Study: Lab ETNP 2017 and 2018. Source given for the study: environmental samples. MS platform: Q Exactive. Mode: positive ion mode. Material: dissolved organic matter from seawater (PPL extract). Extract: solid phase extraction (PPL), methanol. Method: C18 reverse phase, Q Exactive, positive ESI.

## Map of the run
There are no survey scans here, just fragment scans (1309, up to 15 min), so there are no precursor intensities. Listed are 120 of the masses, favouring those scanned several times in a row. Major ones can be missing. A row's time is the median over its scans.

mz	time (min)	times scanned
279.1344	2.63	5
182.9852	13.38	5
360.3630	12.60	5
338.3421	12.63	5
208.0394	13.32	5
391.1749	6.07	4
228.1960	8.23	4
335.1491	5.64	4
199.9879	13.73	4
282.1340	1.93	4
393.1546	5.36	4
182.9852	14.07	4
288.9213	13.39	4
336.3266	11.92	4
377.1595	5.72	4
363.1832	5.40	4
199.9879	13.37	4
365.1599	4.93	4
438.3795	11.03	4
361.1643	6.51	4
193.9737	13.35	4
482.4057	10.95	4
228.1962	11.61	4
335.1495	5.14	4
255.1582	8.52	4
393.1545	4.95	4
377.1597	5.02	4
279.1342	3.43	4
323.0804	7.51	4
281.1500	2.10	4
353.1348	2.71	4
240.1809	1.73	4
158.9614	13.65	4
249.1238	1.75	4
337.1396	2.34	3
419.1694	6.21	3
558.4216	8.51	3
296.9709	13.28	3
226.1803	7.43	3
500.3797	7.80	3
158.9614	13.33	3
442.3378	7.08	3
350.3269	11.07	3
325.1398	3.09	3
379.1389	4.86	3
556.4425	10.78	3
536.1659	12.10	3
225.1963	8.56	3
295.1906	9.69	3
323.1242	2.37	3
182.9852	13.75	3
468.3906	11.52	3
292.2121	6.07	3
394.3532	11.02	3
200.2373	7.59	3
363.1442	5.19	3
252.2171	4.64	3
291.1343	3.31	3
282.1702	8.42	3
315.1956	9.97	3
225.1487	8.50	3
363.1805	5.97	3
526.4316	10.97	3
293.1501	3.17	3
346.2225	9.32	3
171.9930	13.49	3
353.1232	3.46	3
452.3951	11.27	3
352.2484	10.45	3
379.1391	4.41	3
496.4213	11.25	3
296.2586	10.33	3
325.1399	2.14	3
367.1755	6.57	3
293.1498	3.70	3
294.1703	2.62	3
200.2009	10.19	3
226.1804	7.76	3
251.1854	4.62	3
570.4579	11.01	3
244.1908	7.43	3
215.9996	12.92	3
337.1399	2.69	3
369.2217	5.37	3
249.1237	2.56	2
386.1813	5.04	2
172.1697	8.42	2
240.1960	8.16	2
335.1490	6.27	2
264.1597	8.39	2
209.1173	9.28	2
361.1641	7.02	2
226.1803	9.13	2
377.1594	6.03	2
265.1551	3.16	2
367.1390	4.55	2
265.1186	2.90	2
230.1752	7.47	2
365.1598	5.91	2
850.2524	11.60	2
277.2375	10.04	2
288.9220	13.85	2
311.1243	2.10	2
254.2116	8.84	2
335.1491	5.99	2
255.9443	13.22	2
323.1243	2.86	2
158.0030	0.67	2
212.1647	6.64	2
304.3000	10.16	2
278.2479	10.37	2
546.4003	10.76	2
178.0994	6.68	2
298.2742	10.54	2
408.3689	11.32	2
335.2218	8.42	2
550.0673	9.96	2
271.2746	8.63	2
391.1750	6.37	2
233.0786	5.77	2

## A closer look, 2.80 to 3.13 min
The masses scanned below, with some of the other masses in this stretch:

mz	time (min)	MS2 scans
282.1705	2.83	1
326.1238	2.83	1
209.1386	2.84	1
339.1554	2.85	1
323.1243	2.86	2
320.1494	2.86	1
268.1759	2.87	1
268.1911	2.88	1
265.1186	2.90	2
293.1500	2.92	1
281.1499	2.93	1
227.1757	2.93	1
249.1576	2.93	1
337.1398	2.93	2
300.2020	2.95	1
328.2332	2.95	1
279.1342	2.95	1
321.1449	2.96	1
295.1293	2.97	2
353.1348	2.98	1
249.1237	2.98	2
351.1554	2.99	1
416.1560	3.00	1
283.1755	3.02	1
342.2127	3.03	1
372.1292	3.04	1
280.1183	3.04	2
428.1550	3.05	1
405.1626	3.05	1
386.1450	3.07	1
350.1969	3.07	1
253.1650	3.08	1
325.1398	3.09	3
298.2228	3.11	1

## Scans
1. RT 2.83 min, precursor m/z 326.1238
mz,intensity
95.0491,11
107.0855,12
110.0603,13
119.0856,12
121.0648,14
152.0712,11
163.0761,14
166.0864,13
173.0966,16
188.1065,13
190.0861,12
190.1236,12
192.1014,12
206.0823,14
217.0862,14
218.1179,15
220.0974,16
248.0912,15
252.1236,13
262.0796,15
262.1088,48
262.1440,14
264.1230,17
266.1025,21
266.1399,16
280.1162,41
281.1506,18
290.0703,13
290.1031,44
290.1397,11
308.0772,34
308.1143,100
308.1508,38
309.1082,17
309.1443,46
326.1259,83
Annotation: C15H20NO7+; most likely C15H19NO7 as [M+H]+. No structure assigned.

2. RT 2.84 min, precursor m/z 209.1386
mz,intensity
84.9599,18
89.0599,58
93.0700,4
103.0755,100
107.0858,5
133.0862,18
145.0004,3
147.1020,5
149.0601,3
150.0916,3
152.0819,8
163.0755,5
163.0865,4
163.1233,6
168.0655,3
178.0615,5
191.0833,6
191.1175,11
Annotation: C9H21O5+; most likely C9H20O5 as [M+H]+. No structure assigned. Confidence 0.97.
Candidates for C9H20O5 [M+H]+, with the chance of each: COCCOCCOCCOCCO 0.44; something else 0.56
Annotated peaks: 147.1020 C7H15O3+ (loss of C2H6O2); 133.0862 C6H13O3+ (loss of C3H8O2); 107.0858 C8H11+; 103.0755 C5H11O2+; 89.0599 C4H9O2+

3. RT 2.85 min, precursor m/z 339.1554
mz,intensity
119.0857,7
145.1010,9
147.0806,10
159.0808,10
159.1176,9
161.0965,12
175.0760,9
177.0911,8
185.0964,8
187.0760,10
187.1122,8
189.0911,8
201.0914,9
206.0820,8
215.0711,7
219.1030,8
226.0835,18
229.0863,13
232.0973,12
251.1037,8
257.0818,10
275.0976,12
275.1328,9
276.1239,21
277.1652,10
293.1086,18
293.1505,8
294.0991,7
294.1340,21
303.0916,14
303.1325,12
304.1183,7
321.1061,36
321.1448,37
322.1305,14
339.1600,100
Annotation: Losses from the precursor: H2O to 321.1448, H2O + NH3 to 304.1183, CH3NO to 294.1340, CH2O2 to 293.1505. By mass alone: 145.1010 C11H13+, 119.0857 C9H11+.

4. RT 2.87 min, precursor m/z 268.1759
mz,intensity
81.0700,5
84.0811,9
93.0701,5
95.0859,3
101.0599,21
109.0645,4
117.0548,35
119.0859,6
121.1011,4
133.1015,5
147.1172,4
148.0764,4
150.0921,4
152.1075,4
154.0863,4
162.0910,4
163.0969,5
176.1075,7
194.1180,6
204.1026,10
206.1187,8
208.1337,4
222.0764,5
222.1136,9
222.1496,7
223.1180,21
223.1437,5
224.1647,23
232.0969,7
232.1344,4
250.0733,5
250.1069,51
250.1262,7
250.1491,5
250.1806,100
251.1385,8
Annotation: Ion formula C11H26NO6+; adduct and structure open. This scan alone may not settle the call.

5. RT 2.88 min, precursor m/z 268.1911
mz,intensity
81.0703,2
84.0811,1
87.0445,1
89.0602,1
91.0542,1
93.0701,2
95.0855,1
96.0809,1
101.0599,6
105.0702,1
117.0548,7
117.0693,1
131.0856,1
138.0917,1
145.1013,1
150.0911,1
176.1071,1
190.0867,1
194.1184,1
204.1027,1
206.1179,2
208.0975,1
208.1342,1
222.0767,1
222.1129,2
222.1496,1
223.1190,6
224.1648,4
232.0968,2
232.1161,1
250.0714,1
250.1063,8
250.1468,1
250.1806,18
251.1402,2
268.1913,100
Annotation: Ion formula probably C15H26NO3+. Confidence 0.56.
Annotated peaks: 268.1913 C15H26NO3+ (precursor); 250.1806 C15H24NO2+ (loss of H2O); 224.1648 C13H22NO2+ (loss of C2H4O); 222.1496 C13H20NO2+ (loss of C2H6O); 208.1342 C12H18NO2+ (loss of C3H8O); 206.1179 C12H16NO2+; 194.1184 C11H16NO2+ (loss of C4H10O); 150.0911 C9H12NO+; 145.1013 C11H13+; 138.0917 C8H12NO+; 131.0856 C10H11+; 117.0693 C9H9+; 117.0548 C5H9O3+; 105.0702 C8H9+; 101.0599 C5H9O2+; 96.0809 C6H10N+; 95.0855 C7H11+; 93.0701 C7H9+; 91.0542 C7H7+; 87.0445 C4H7O2+; 84.0811 C5H10N+; 81.0703 C6H9+

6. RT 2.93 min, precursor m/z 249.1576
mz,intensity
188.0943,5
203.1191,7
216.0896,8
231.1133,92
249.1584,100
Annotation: Ion formula C12H22N2NaO2+; adduct and structure open. Another ion of the same compound would help confirm this.

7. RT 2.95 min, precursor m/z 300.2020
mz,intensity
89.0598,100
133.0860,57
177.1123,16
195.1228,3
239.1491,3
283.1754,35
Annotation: C12H26O7, seen as [M+NH4]+; assigned to Hexaethylene glycol, OCCOCCOCCOCCOCCOCCO. Confidence 0.95. Class: Organooxygen compounds.
Candidates for C12H26O7 [M+NH4]+, with the chance of each: Hexaethylene glycol, OCCOCCOCCOCCOCCOCCO 0.95; something else 0.05
Annotated peaks: 283.1754 C12H27O7+ (loss of NH3); 133.0860 C6H13O3+ (*CCOCCOCCO); 89.0598 C4H9O2+ (*CCOCCO)

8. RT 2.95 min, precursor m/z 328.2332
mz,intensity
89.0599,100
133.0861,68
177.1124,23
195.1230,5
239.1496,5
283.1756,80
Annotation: [M+NH4]+ of C14H30O7; best candidate, uncertain: CCOCCOCCOCCOCCOCCOCCO. Confidence 0.63. Class: Organooxygen compounds.
Candidates for C14H30O7 [M+NH4]+, with the chance of each: CCOCCOCCOCCOCCOCCOCCO 0.63; something else 0.37
Annotated peaks: 283.1756 C12H27O7+ (loss of C2H7N); 239.1496 C10H23O6+ (loss of C4H11NO); 195.1230 C8H19O5+; 177.1124 C8H17O4+; 133.0861 C6H13O3+; 89.0599 C4H9O2+

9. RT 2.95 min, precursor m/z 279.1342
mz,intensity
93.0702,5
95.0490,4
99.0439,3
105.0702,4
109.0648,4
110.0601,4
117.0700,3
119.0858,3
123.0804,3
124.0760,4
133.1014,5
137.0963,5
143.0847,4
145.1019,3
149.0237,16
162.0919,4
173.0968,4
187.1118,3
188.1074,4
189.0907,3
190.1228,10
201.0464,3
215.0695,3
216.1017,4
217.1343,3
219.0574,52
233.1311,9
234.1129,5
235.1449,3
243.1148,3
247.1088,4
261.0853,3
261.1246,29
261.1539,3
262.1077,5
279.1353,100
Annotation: Ion formula probably C14H19N2O4+. This scan alone may not settle the call.

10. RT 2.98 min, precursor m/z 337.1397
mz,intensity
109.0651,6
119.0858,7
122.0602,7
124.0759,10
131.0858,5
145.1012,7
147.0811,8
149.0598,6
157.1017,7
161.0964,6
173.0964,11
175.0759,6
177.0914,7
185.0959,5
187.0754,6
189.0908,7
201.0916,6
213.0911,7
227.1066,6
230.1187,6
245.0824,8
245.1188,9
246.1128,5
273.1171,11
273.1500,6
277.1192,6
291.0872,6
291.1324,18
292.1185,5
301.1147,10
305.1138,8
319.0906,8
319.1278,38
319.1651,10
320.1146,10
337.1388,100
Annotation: Ion formula probably C16H21N2O6+. Confidence 0.90.
Annotated peaks: 337.1388 C16H21N2O6+ (precursor); 305.1138 C15H17N2O5+ (loss of CH4O); 292.1185 C15H18NO5+ (loss of CH3NO); 291.0872 C15H15O6+ (loss of CH6N2); 277.1192 C14H17N2O4+ (loss of C2H4O2); 246.1128 C14H16NO3+ (loss of C2H5NO3); 230.1187 C14H16NO2+; 227.1066 C15H15O2+; 213.0911 C14H13O2+; 201.0916 C13H13O2+; 189.0908 C12H13O2+; 187.0754 C12H11O2+; 185.0959 C13H13O+; 177.0914 C11H13O2+; 175.0759 C11H11O2+; 173.0964 C12H13O+; 161.0964 C11H13O+; 157.1017 C12H13+; 149.0598 C9H9O2+; 147.0811 C10H11O+; 145.1012 C11H13+; 131.0858 C10H11+; 124.0759 C7H10NO+; 122.0602 C7H8NO+; 119.0858 C9H11+; 109.0651 C7H9O+

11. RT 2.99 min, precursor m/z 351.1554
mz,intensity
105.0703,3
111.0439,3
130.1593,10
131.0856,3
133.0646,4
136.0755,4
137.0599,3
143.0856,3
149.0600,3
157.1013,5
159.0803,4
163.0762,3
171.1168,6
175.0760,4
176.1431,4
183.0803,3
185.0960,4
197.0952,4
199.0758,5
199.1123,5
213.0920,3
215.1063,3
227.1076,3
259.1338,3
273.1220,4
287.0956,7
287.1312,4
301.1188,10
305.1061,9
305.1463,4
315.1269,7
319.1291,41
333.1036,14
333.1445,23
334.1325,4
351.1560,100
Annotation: Ion formula probably C17H23N2O6+. Confidence 0.85.
Annotated peaks: 351.1560 C17H23N2O6+ (precursor); 333.1445 C17H21N2O5+ (loss of H2O); 319.1291 C16H19N2O5+ (loss of CH4O); 301.1188 C16H17N2O4+; 259.1338 C16H19O3+ (loss of CH4N2O3); 227.1076 C15H15O2+; 215.1063 C14H15O2+; 213.0920 C14H13O2+; 199.1123 C14H15O+; 199.0758 C13H11O2+; 185.0960 C13H13O+; 183.0803 C13H11O+; 176.1431 C12H18N+; 175.0760 C11H11O2+; 171.1168 C13H15+; 163.0762 C10H11O2+; 159.0803 C11H11O+; 157.1013 C12H13+; 149.0600 C9H9O2+; 143.0856 C11H11+; 137.0599 C8H9O2+; 136.0755 C8H10NO+; 133.0646 C9H9O+; 131.0856 C10H11+; 111.0439 C6H7O2+; 105.0703 C8H9+

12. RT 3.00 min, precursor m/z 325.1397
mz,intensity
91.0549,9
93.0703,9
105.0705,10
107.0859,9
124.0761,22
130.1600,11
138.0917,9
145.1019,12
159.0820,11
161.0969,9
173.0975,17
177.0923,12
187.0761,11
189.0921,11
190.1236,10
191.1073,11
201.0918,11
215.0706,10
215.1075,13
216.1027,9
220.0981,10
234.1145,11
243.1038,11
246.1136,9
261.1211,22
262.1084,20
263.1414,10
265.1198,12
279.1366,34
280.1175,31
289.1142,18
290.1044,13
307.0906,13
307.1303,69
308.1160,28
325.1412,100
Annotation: Ion formula C15H21N2O6+; adduct and structure open. Confidence 0.99.
Annotated peaks: 325.1412 C15H21N2O6+ (precursor); 280.1175 C14H18NO5+ (loss of CH3NO); 262.1084 C14H16NO4+ (loss of CH5NO2); 246.1136 C14H16NO3+ (loss of CH5NO3); 216.1027 C13H14NO2+; 215.1075 C14H15O2+; 215.0706 C13H11O3+; 201.0918 C13H13O2+; 191.1073 C12H15O2+; 190.1236 C12H16NO+; 189.0921 C12H13O2+; 187.0761 C12H11O2+; 161.0969 C11H13O+; 145.1019 C11H13+; 138.0917 C8H12NO+; 124.0761 C7H10NO+; 107.0859 C8H11+; 105.0705 C8H9+; 93.0703 C7H9+; 91.0549 C7H7+

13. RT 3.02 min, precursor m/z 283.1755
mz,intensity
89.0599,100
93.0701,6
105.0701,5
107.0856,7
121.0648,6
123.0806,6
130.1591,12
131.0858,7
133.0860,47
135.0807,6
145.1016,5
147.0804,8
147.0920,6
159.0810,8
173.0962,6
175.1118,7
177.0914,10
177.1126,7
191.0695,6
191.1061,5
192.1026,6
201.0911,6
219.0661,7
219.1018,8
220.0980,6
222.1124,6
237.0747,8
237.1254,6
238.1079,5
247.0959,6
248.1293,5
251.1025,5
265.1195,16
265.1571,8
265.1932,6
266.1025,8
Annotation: Elutes with scan 7, and the two masses fit one molecule, C12H26O7, as [M+NH4]+ there and [M+H]+ here. From this scan alone: By mass alone: 147.0920 C9H11N2+, 133.0860 C6H13O3+, 130.1591 C8H20N+, 89.0599 C4H9O2+.

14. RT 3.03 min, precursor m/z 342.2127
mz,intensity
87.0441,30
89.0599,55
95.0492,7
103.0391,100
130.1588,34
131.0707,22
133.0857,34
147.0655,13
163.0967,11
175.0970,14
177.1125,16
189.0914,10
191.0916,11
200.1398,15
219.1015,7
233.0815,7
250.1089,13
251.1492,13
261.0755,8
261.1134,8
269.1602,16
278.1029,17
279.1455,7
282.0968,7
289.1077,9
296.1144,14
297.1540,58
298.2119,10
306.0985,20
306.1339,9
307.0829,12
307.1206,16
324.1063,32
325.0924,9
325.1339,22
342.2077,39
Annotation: Ion formula C14H32NO8+; adduct and structure open. Confidence 0.96.
Annotated peaks: 297.1540 C12H25O8+ (loss of C2H7N); 269.1602 C11H25O7+ (loss of C3H7NO); 251.1492 C11H23O6+ (loss of C3H9NO2); 177.1125 C8H17O4+; 175.0970 C8H15O4+; 163.0967 C7H15O4+; 147.0655 C6H11O4+; 133.0857 C6H13O3+; 131.0707 C6H11O3+; 103.0391 C4H7O3+; 95.0492 C6H7O+; 89.0599 C4H9O2+; 87.0441 C4H7O2+

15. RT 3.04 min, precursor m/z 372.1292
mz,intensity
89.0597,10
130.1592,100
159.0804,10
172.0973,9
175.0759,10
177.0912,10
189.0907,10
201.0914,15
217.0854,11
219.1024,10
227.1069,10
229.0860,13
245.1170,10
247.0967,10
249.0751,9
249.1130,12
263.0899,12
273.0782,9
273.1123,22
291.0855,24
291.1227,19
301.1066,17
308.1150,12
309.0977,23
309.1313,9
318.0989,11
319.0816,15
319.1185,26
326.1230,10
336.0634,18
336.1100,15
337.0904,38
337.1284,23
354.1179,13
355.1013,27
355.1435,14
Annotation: Ion formula C16H22NO9+; adduct and structure open.

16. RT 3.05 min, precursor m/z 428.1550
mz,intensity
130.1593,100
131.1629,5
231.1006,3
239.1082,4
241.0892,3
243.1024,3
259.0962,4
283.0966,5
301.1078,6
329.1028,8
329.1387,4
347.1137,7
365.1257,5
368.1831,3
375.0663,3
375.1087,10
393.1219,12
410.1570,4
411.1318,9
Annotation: Ion formula probably C19H26NO10+. Confidence 0.82.
Annotated peaks: 375.1087 C19H19O8+ (loss of 2 H2O + NH3); 347.1137 C18H19O7+; 329.1028 C18H17O6+; 301.1078 C17H17O5+; 283.0966 C17H15O4+; 259.0962 C15H15O4+

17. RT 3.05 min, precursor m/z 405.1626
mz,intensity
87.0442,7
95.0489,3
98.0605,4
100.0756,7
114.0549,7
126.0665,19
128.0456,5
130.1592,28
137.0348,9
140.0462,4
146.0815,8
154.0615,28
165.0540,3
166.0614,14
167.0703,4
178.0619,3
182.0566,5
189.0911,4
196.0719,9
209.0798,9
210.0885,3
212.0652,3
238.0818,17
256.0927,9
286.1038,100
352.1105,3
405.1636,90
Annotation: By mass alone: 154.0615 C6H8N3O2+, 146.0815 C6H12NO3+, 130.1592 C8H20N+, 126.0665 C5H8N3O+, 114.0549 C5H8NO2+, 100.0756 C5H10NO+, 87.0442 C4H7O2+.

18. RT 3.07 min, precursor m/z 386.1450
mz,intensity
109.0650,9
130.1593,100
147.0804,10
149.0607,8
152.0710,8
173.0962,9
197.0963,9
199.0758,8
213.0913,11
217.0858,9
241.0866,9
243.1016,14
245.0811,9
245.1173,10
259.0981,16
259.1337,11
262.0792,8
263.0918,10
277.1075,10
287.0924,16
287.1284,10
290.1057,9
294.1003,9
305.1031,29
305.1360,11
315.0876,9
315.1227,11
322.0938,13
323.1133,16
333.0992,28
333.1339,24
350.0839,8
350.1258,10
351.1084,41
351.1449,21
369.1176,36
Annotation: C17H24NO9+; most likely C17H20O9 as [M+NH4]+. No structure assigned.

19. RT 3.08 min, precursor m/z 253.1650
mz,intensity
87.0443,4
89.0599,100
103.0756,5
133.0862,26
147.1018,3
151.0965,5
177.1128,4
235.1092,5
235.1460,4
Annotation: Level 3: related to the [M+H]+ ion of Tetraethyleneglycol monobutyl ether, CCCCOCCOCCOCCOCCO, with +O -CH2 (+1.9793 Da). Likely C11H24O6, observed as [M+H]+. Treat the relationship as a lead only.
Annotated peaks: 177.1128 C8H17O4+ (loss of C3H8O2); 151.0965 C6H15O4+; 147.1018 C7H15O3+; 133.0862 C6H13O3+; 103.0756 C5H11O2+; 89.0599 C4H9O2+; 87.0443 C4H7O2+

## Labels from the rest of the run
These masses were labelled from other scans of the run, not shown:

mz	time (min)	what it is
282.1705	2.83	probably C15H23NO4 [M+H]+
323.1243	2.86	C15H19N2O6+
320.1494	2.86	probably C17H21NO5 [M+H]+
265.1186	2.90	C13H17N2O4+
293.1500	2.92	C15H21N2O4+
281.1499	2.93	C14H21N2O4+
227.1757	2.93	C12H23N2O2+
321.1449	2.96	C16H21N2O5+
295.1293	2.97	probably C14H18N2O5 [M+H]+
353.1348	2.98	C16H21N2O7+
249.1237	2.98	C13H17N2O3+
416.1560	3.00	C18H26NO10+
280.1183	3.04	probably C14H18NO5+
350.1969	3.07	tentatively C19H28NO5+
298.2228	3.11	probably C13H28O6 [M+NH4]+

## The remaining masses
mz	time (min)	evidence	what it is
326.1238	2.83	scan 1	probably C15H19NO7 [M+H]+
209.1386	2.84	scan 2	probably C9H20O5 [M+H]+
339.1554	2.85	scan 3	no label
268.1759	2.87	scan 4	probably C11H26NO6+
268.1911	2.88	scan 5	tentatively C15H26NO3+
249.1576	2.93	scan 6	probably C12H22N2NaO2+
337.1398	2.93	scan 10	tentatively C16H21N2O6+
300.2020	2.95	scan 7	Hexaethylene glycol, C12H26O7 [M+NH4]+, usually a lab contaminant
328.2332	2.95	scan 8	tentatively CCOCCOCCOCCOCCOCCOCCO, C14H30O7 [M+NH4]+, usually a lab contaminant
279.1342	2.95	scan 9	tentatively C14H19N2O4+
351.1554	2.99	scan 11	tentatively C17H23N2O6+
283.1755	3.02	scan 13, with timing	probably [M+H]+ of the molecule that gives 300.2020 (Hexaethylene glycol), usually a lab contaminant
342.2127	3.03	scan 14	C14H32NO8+
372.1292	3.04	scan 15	probably C16H22NO9+
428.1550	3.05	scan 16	tentatively C19H26NO10+
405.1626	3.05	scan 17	no label
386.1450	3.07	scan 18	probably C17H20O9 [M+NH4]+
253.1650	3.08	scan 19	probably C11H24O6 [M+H]+
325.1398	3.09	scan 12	C15H21N2O6+

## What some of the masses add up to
- At 2.95 min, 2 masses probably come from one molecule, Hexaethylene glycol (C12H26O7), usually a lab contaminant: 300.2020 [M+NH4]+ and 283.1755 [M+H]+.